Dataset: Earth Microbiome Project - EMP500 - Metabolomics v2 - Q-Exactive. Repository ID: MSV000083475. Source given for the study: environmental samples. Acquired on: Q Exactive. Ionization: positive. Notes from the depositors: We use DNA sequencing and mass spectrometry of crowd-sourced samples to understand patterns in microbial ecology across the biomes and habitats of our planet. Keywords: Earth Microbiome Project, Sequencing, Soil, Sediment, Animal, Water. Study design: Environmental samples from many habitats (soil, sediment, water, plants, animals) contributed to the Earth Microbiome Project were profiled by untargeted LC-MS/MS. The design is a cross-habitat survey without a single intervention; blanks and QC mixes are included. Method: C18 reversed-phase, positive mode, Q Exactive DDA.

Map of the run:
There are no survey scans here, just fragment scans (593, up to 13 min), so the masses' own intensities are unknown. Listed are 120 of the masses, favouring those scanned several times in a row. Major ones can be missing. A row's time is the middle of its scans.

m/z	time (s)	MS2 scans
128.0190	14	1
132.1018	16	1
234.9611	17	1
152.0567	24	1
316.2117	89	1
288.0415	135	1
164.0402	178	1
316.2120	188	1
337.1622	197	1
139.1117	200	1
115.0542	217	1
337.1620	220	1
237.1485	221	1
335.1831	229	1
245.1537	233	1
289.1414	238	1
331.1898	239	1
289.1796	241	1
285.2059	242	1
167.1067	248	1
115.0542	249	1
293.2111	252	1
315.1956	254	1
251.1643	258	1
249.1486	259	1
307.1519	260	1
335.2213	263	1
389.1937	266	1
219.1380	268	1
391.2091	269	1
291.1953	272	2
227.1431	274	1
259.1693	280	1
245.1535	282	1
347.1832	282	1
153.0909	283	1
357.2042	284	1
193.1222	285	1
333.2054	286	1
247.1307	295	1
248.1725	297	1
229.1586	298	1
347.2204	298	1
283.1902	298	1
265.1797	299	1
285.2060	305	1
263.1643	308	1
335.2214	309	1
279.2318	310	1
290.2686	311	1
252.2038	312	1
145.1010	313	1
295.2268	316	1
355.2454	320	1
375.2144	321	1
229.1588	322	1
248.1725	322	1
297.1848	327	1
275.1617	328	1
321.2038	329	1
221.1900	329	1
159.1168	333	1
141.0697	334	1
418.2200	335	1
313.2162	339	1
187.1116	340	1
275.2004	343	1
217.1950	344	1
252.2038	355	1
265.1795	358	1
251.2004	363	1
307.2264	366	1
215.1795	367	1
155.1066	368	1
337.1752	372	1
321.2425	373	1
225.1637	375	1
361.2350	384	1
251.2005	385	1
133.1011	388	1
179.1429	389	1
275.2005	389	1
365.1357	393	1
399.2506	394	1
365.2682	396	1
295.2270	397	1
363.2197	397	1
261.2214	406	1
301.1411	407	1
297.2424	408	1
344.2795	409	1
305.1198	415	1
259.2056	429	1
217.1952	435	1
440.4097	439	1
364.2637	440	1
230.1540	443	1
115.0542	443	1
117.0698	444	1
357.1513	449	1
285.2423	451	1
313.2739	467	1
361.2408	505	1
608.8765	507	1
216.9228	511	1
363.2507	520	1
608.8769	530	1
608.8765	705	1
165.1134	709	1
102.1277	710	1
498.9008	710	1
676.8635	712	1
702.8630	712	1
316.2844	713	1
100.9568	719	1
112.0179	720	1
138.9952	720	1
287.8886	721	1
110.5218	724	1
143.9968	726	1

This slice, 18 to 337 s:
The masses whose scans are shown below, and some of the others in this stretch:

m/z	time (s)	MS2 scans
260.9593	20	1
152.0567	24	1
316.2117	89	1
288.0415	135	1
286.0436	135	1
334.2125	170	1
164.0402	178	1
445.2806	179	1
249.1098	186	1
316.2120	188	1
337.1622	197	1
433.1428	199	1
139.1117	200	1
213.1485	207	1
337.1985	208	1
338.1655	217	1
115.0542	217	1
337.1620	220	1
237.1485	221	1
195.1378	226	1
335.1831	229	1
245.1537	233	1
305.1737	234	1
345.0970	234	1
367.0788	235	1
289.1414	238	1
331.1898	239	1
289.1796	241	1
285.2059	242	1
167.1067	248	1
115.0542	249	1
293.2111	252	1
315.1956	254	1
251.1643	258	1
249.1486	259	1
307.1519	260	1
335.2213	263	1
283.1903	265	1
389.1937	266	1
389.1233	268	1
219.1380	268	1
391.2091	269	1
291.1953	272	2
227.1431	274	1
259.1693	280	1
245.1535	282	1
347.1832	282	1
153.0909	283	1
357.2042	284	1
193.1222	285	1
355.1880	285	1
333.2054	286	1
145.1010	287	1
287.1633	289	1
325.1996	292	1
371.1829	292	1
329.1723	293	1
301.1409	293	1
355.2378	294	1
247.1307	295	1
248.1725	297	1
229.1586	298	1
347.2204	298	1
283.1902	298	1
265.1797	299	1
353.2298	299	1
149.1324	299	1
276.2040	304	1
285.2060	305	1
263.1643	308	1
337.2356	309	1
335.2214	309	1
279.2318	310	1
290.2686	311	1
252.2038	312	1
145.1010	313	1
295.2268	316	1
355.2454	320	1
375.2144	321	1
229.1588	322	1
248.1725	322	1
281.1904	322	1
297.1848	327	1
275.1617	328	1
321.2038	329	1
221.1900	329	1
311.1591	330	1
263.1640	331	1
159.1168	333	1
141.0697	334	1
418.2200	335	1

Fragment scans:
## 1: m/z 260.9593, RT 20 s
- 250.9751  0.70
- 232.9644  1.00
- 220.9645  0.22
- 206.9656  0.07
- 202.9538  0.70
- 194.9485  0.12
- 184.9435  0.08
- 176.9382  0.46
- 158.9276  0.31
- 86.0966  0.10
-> Reads as inorganic or metal-containing ion.

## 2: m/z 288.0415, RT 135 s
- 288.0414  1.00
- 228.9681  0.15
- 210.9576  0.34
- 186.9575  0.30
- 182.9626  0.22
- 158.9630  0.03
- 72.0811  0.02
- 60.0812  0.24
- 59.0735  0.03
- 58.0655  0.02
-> Reads as inorganic or metal-containing ion.

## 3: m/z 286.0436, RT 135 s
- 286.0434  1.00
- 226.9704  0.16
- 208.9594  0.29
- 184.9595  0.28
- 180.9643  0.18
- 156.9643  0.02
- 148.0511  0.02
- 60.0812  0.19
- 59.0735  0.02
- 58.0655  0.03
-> Best ion formula, uncertain: C12H17BrNO2+.
Peak assignments:
  m/z 58.0655 C3H8N+
  m/z 60.0812 C3H10N+
  m/z 156.9643 C6H6Br+
  m/z 180.9643 C8H6Br+
  m/z 184.9595 C7H6BrO+
  m/z 208.9594 C9H6BrO+
  m/z 226.9704 C9H8BrO2+
  m/z 286.0434 C12H17BrNO2+ (precursor)

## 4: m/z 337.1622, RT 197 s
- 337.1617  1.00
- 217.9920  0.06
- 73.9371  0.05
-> Best ion formula, uncertain: C16H26NaO6+. This ion alone may not settle the call.

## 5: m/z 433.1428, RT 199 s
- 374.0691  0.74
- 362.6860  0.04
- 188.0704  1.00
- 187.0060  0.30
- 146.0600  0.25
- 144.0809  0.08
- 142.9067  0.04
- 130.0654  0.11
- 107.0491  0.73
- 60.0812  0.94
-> Losses from the precursor: C3H9N to 374.0691. Formula candidates: C21H25N2O6S+, score 0.79; C24H22ClN4O2+, score 0.10. The first would be C21H24N2O6S as [M+H]+. Assuming C21H25N2O6S+: peaks explained: 374.0691 C18H16NO6S+, 188.0704 C11H10NO2+, 187.0060 C7H7O4S+, 146.0600 C9H8NO+, 144.0809 C10H10N+, 130.0654 C9H8N+, 107.0491 C7H7O+, 60.0812 C3H10N+.

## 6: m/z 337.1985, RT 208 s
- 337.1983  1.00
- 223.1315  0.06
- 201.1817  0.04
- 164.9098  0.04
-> Composition C17H30NaO5+; not identified further. This ion alone may not settle the call.

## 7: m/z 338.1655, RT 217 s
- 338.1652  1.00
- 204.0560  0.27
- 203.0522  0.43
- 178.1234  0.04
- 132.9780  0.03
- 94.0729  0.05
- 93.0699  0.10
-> Likely formula C16H26O6 ([M+Na]+, ion C16H26NaO6+). What was isolated is the M+1 isotope of that ion.

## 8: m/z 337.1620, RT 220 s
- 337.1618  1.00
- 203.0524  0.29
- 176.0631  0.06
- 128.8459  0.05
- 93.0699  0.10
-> Likely formula C16H26O6 ([M+Na]+, ion C16H26NaO6+).
Possible structures for C16H26O6 [M+Na]+ (probability):
  Carveol glucoside, C=C(C)C1CC=C(C)C(OC2OC(CO)C(O)C(O)C2O)C1 (38%)
  C=C1CCC(=C(C)C)C(OC2OC(CO)C(O)C(O)C2O)C1 (4%)
  not listed (58%)
Peak assignments:
  m/z 93.0699 C7H9+
  m/z 203.0524 C6H12NaO6+
  m/z 337.1618 C16H26NaO6+ (precursor)

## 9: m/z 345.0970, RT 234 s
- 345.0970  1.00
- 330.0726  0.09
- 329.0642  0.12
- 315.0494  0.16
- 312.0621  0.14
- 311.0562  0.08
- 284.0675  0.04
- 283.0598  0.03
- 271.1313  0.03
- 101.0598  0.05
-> Tentatively Penduletin, COc1cc2oc(-c3ccc(O)cc3)c(OC)c(=O)c2c(O)c1OC or a related isomer (C18H16O7, [M+H]+). Likely class: Flavonoids.
Possible structures for C18H16O7 [M+H]+ (probability):
  Penduletin, COc1cc2oc(-c3ccc(O)cc3)c(OC)c(=O)c2c(O)c1OC (7%)
  Cirsilineol, COc1cc(-c2cc(=O)c3c(O)c(OC)c(OC)cc3o2)ccc1O (5%)
  santin, COc1ccc(-c2oc3cc(O)c(OC)c(O)c3c(=O)c2OC)cc1 (3%)
  not listed (85%)
Peak assignments:
  m/z 101.0598 C5H9O2+
  m/z 283.0598 C16H11O5+
  m/z 284.0675 C16H12O5+•
  m/z 312.0621 C17H12O6+•
  m/z 315.0494 C16H11O7+
  m/z 330.0726 C17H14O7+•
  m/z 345.0970 C18H17O7+ (precursor)

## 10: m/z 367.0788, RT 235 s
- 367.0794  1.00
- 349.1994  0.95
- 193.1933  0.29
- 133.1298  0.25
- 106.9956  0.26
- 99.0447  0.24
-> Comes out with scan 9, and together they fit one molecule, C18H16O7, as [M+H]+ there and [M+Na]+ here. That would make the ion C18H16NaO7+.

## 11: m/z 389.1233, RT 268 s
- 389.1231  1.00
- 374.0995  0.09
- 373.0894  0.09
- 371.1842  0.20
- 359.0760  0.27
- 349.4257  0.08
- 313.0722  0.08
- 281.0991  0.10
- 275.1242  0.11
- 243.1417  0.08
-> Composition C20H21O8+; not identified further. A better scan would help confirm this.

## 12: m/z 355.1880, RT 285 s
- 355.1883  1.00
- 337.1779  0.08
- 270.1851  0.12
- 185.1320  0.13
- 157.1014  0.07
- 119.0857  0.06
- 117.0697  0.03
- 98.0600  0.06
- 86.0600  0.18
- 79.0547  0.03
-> Composition C20H28NaO4+; not identified further. This ion alone may not settle the call.
Peak assignments:
  m/z 79.0547 C6H7+
  m/z 117.0697 C9H9+
  m/z 119.0857 C9H11+
  m/z 157.1014 C12H13+
  m/z 185.1320 C14H17+
  m/z 337.1779 C20H26NaO3+
  m/z 355.1883 C20H28NaO4+ (precursor)

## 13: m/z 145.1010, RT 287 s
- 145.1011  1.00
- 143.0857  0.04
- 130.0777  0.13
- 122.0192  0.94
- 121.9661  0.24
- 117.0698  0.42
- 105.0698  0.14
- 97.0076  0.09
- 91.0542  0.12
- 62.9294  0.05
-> Composition C11H13+; not identified further.

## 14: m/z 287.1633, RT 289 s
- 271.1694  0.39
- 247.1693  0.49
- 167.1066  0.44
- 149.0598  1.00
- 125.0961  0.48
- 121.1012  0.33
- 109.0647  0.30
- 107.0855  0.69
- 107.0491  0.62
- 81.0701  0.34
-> Composition C18H23O3+; not identified further. A better scan would help confirm this.
Peak assignments:
  m/z 81.0701 C6H9+
  m/z 107.0491 C7H7O+
  m/z 107.0855 C8H11+
  m/z 109.0647 C7H9O+
  m/z 125.0961 C8H13O+
  m/z 149.0598 C9H9O2+
  m/z 167.1066 C10H15O2+

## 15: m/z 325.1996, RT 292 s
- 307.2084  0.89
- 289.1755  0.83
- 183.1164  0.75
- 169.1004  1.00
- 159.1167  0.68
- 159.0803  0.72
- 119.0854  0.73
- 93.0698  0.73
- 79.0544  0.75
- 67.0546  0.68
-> Best ion formula, uncertain: C18H29O5+. A better scan would help confirm this.
Peak assignments:
  m/z 67.0546 C5H7+
  m/z 79.0544 C6H7+
  m/z 93.0698 C7H9+
  m/z 119.0854 C9H11+
  m/z 159.0803 C11H11O+
  m/z 159.1167 C12H15+
  m/z 169.1004 C13H13+

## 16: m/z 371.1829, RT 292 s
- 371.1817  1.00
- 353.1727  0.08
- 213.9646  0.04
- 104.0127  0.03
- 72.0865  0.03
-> Composition C20H28NaO5+; not identified further.

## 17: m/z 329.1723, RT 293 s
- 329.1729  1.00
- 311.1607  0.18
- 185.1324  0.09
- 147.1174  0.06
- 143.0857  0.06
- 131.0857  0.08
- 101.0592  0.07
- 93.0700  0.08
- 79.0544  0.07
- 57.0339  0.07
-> Best ion formula, uncertain: C18H26NaO4+.
Peak assignments:
  m/z 57.0339 C3H5O+
  m/z 79.0544 C6H7+
  m/z 93.0700 C7H9+
  m/z 101.0592 C5H9O2+
  m/z 143.0857 C11H11+
  m/z 147.1174 C11H15+
  m/z 185.1324 C14H17+
  m/z 311.1607 C18H24NaO3+
  m/z 329.1729 C18H26NaO4+ (precursor)

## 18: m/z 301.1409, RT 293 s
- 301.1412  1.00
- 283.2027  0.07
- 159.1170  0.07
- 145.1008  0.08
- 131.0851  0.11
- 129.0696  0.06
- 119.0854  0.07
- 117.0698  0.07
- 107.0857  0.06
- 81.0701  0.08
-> Best ion formula, uncertain: C16H22NaO4+.
Peak assignments:
  m/z 81.0701 C6H9+
  m/z 107.0857 C8H11+
  m/z 117.0698 C9H9+
  m/z 119.0854 C9H11+
  m/z 129.0696 C10H9+
  m/z 159.1170 C12H15+
  m/z 301.1412 C16H22NaO4+ (precursor)

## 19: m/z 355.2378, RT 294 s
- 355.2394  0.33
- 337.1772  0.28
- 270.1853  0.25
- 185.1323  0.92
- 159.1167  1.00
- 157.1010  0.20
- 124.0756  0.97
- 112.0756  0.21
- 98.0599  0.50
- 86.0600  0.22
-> Best ion formula, uncertain: C22H31N2O2+.
Peak assignments:
  m/z 86.0600 C4H8NO+
  m/z 98.0599 C5H8NO+
  m/z 112.0756 C6H10NO+
  m/z 124.0756 C7H10NO+
  m/z 157.1010 C12H13+
  m/z 159.1167 C12H15+
  m/z 185.1323 C14H17+
  m/z 270.1853 C18H24NO+
  m/z 355.2394 C22H31N2O2+ (precursor)

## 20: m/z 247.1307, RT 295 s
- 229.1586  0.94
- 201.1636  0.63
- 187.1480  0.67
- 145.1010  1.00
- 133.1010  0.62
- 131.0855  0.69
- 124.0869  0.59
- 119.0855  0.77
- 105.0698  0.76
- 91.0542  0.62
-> Small ions: 124.0869 C6H10N3+, 119.0855 C9H11+, 105.0698 C8H9+, 91.0542 C7H7+.

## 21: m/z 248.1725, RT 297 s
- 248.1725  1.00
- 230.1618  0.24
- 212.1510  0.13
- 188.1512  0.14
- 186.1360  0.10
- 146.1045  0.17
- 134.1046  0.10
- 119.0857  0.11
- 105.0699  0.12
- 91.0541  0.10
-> Losses from the precursor: H2O to 230.1618, 2 H2O to 212.1510, C2H4O2 to 188.1512.

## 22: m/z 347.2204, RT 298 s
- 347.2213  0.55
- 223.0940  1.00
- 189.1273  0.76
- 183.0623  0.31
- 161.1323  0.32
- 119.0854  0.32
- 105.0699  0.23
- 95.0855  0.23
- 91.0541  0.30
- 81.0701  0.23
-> Likely formula C21H30O4 ([M+H]+, ion C21H31O4+).
Peak assignments:
  m/z 81.0701 C6H9+
  m/z 91.0541 C7H7+
  m/z 95.0855 C7H11+
  m/z 105.0699 C8H9+
  m/z 119.0854 C9H11+
  m/z 161.1323 C12H17+
  m/z 189.1273 C13H17O+
  m/z 347.2213 C21H31O4+ (precursor)

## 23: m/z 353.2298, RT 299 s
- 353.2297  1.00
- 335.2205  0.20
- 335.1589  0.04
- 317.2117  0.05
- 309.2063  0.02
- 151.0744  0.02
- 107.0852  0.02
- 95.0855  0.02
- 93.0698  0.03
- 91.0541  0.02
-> Best ion formula, uncertain: C18H34NaO5+.

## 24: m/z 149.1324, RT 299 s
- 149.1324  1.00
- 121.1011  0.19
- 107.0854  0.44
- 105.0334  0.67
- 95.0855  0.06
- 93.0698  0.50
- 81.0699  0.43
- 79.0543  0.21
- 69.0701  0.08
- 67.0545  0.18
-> Composition C11H17+; not identified further.
Peak assignments:
  m/z 67.0545 C5H7+
  m/z 69.0701 C5H9+
  m/z 79.0543 C6H7+
  m/z 81.0699 C6H9+
  m/z 93.0698 C7H9+
  m/z 95.0855 C7H11+
  m/z 107.0854 C8H11+
  m/z 149.1324 C11H17+ (precursor)

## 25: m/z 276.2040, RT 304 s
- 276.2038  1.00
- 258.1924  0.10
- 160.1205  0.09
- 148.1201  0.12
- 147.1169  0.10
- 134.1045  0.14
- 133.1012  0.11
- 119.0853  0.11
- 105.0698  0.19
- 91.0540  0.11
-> Composition C18H27O2+; not identified further. What was isolated is the M+1 isotope of that ion.

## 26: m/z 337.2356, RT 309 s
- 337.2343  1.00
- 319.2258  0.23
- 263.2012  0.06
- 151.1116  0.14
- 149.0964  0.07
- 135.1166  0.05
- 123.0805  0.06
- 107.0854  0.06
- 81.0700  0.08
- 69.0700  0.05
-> Best ion formula, uncertain: C18H34NaO4+. This spectrum alone may not be enough to confirm it.
Peak assignments:
  m/z 69.0700 C5H9+
  m/z 81.0700 C6H9+
  m/z 107.0854 C8H11+
  m/z 123.0805 C8H11O+
  m/z 135.1166 C10H15+
  m/z 149.0964 C10H13O+
  m/z 151.1116 C10H15O+
  m/z 263.2012 C17H27O2+
  m/z 337.2343 C18H34NaO4+ (precursor)

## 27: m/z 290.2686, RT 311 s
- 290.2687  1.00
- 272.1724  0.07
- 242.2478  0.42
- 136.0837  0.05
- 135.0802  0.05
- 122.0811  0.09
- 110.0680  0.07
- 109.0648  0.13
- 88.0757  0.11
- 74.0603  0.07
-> Best ion formula, uncertain: C16H36NO3+.
Peak assignments:
  m/z 74.0603 C3H8NO+
  m/z 88.0757 C4H10NO+
  m/z 109.0648 C7H9O+
  m/z 122.0811 C4H12NO3+
  m/z 242.2478 C15H32NO+
  m/z 290.2687 C16H36NO3+ (precursor)

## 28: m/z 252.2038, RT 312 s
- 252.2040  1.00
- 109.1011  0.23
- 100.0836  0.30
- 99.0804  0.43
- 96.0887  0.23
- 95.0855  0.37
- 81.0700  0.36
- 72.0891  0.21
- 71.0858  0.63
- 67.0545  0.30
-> Small ions: 99.0804 C6H11O+, 71.0858 C5H11+.

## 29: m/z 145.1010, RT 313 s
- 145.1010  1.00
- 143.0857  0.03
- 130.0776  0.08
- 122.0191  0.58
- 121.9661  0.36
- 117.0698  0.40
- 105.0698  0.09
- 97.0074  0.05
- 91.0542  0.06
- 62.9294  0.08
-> Composition C11H13+; not identified further. A better scan would help confirm this.

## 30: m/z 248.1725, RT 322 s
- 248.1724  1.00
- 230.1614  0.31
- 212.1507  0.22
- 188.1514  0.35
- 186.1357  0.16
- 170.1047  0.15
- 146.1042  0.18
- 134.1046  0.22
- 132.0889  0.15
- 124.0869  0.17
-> Losses from the precursor: H2O to 230.1614, 2 H2O to 212.1507, C2H4O2 to 188.1514. Small ions: 124.0869 C6H10N3+.

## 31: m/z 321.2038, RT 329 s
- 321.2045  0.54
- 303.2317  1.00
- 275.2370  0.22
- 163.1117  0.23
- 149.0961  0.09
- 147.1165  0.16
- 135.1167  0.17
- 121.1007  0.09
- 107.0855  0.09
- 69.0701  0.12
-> Best ion formula, uncertain: C17H30NaO4+. This ion alone may not settle the call.

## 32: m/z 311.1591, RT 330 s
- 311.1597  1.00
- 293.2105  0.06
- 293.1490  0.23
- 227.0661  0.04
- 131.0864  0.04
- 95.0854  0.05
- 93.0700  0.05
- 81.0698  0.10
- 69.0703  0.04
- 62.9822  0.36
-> Losses from the precursor: H2O to 293.1490. Small ions: 95.0854 C7H11+, 93.0700 C7H9+, 81.0698 C6H9+, 69.0703 C5H9+.

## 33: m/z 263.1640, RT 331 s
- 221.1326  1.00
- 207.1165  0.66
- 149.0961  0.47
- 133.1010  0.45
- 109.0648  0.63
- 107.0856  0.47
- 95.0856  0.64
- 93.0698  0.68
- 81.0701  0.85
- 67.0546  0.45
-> Composition C16H23O3+; not identified further.
Possible structures for C16H24O4 [M+H-H2O]+ (probability):
  CC1CCCC=CC2CC(O)CC2C(O)C=CC(=O)O1 (14%)
  not listed (86%)
Peak assignments:
  m/z 67.0546 C5H7+
  m/z 81.0701 C6H9+
  m/z 93.0698 C7H9+
  m/z 95.0856 C7H11+
  m/z 107.0856 C8H11+
  m/z 109.0648 C7H9O+
  m/z 149.0961 C10H13O+

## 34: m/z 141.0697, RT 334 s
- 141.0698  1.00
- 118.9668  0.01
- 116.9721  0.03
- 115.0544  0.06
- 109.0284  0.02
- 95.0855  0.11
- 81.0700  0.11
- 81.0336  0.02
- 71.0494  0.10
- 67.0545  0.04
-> Best ion formula, uncertain: C11H9+.

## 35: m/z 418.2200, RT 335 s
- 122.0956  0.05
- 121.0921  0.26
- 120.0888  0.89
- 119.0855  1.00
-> Best ion formula, uncertain: C21H33NNaO6+. This ion alone may not settle the call. Much of the strong signal is not assigned to this ion.

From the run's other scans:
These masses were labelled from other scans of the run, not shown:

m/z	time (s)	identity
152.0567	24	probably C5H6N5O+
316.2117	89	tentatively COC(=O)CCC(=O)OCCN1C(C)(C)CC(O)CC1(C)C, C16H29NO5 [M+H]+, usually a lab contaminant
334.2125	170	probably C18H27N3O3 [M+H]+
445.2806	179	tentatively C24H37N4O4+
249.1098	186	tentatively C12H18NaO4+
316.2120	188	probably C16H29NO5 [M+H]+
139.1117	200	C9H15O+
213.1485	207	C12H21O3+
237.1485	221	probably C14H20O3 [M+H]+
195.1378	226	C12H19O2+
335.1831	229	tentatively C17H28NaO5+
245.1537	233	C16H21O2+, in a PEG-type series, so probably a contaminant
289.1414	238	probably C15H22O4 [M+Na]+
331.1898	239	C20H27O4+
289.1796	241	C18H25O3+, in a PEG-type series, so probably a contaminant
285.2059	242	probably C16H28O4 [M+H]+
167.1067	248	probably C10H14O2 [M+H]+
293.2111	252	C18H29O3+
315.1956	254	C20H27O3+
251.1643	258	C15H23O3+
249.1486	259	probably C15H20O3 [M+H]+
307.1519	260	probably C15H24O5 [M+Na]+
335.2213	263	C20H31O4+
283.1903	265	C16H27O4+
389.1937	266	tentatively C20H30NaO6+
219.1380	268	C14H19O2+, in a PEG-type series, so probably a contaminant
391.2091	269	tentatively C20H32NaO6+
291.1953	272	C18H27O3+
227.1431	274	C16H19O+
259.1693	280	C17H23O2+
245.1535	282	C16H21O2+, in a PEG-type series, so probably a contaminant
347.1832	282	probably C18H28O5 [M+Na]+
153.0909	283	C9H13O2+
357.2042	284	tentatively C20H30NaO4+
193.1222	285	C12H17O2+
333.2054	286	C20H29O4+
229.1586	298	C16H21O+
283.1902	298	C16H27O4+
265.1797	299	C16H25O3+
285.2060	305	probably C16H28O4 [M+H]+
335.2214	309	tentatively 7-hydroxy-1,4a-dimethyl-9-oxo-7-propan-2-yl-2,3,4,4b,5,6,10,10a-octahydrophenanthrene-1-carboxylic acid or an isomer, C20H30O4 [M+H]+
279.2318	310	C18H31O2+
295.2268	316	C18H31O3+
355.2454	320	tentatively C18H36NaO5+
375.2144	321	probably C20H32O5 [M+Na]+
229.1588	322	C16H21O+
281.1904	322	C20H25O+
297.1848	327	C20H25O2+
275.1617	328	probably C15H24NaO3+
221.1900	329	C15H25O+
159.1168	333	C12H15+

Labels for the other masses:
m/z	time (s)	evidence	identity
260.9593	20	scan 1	probably an inorganic or metal-containing ion
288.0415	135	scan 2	probably an inorganic or metal-containing ion
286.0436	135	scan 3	tentatively C12H17BrNO2+
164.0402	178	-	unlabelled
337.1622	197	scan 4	tentatively C16H26NaO6+
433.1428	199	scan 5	unlabelled
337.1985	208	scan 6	probably C17H30NaO5+
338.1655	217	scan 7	perhaps an isotope peak of C16H26NaO6+
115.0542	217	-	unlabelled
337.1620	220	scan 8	probably C16H26O6 [M+Na]+
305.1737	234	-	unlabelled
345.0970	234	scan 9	tentatively Penduletin or an isomer, C18H16O7 [M+H]+
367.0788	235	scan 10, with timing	probably [M+Na]+ of the molecule that gives 345.0970 (tentatively Penduletin or an isomer)
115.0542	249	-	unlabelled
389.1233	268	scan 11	probably C20H21O8+
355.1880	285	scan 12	probably C20H28NaO4+
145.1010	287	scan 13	probably C11H13+
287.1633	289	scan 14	probably C18H23O3+
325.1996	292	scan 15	tentatively C18H29O5+
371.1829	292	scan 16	probably C20H28NaO5+
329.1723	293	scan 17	tentatively C18H26NaO4+
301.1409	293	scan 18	tentatively C16H22NaO4+
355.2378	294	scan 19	tentatively C22H31N2O2+
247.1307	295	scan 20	unlabelled
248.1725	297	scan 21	unlabelled
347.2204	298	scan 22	probably C21H30O4 [M+H]+
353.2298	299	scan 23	tentatively C18H34NaO5+
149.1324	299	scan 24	C11H17+
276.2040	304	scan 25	perhaps an isotope peak of C18H27O2+
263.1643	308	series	probably an ethoxylated polymer, in a series with steps of C2H4O
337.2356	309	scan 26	tentatively C18H34NaO4+
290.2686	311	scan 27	tentatively C16H36NO3+
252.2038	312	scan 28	unlabelled
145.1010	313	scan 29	probably C11H13+
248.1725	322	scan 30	unlabelled
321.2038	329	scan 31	tentatively C17H30NaO4+
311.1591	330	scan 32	unlabelled
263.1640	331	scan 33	C16H23O3+
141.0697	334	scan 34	tentatively C11H9+
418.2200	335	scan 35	tentatively C21H33NNaO6+ (the spectrum may be mixed)

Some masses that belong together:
- At 234 s, 2 masses probably come from one molecule, tentatively Penduletin or an isomer (C18H16O7): 345.0970 [M+H]+ and 367.0788 [M+Na]+.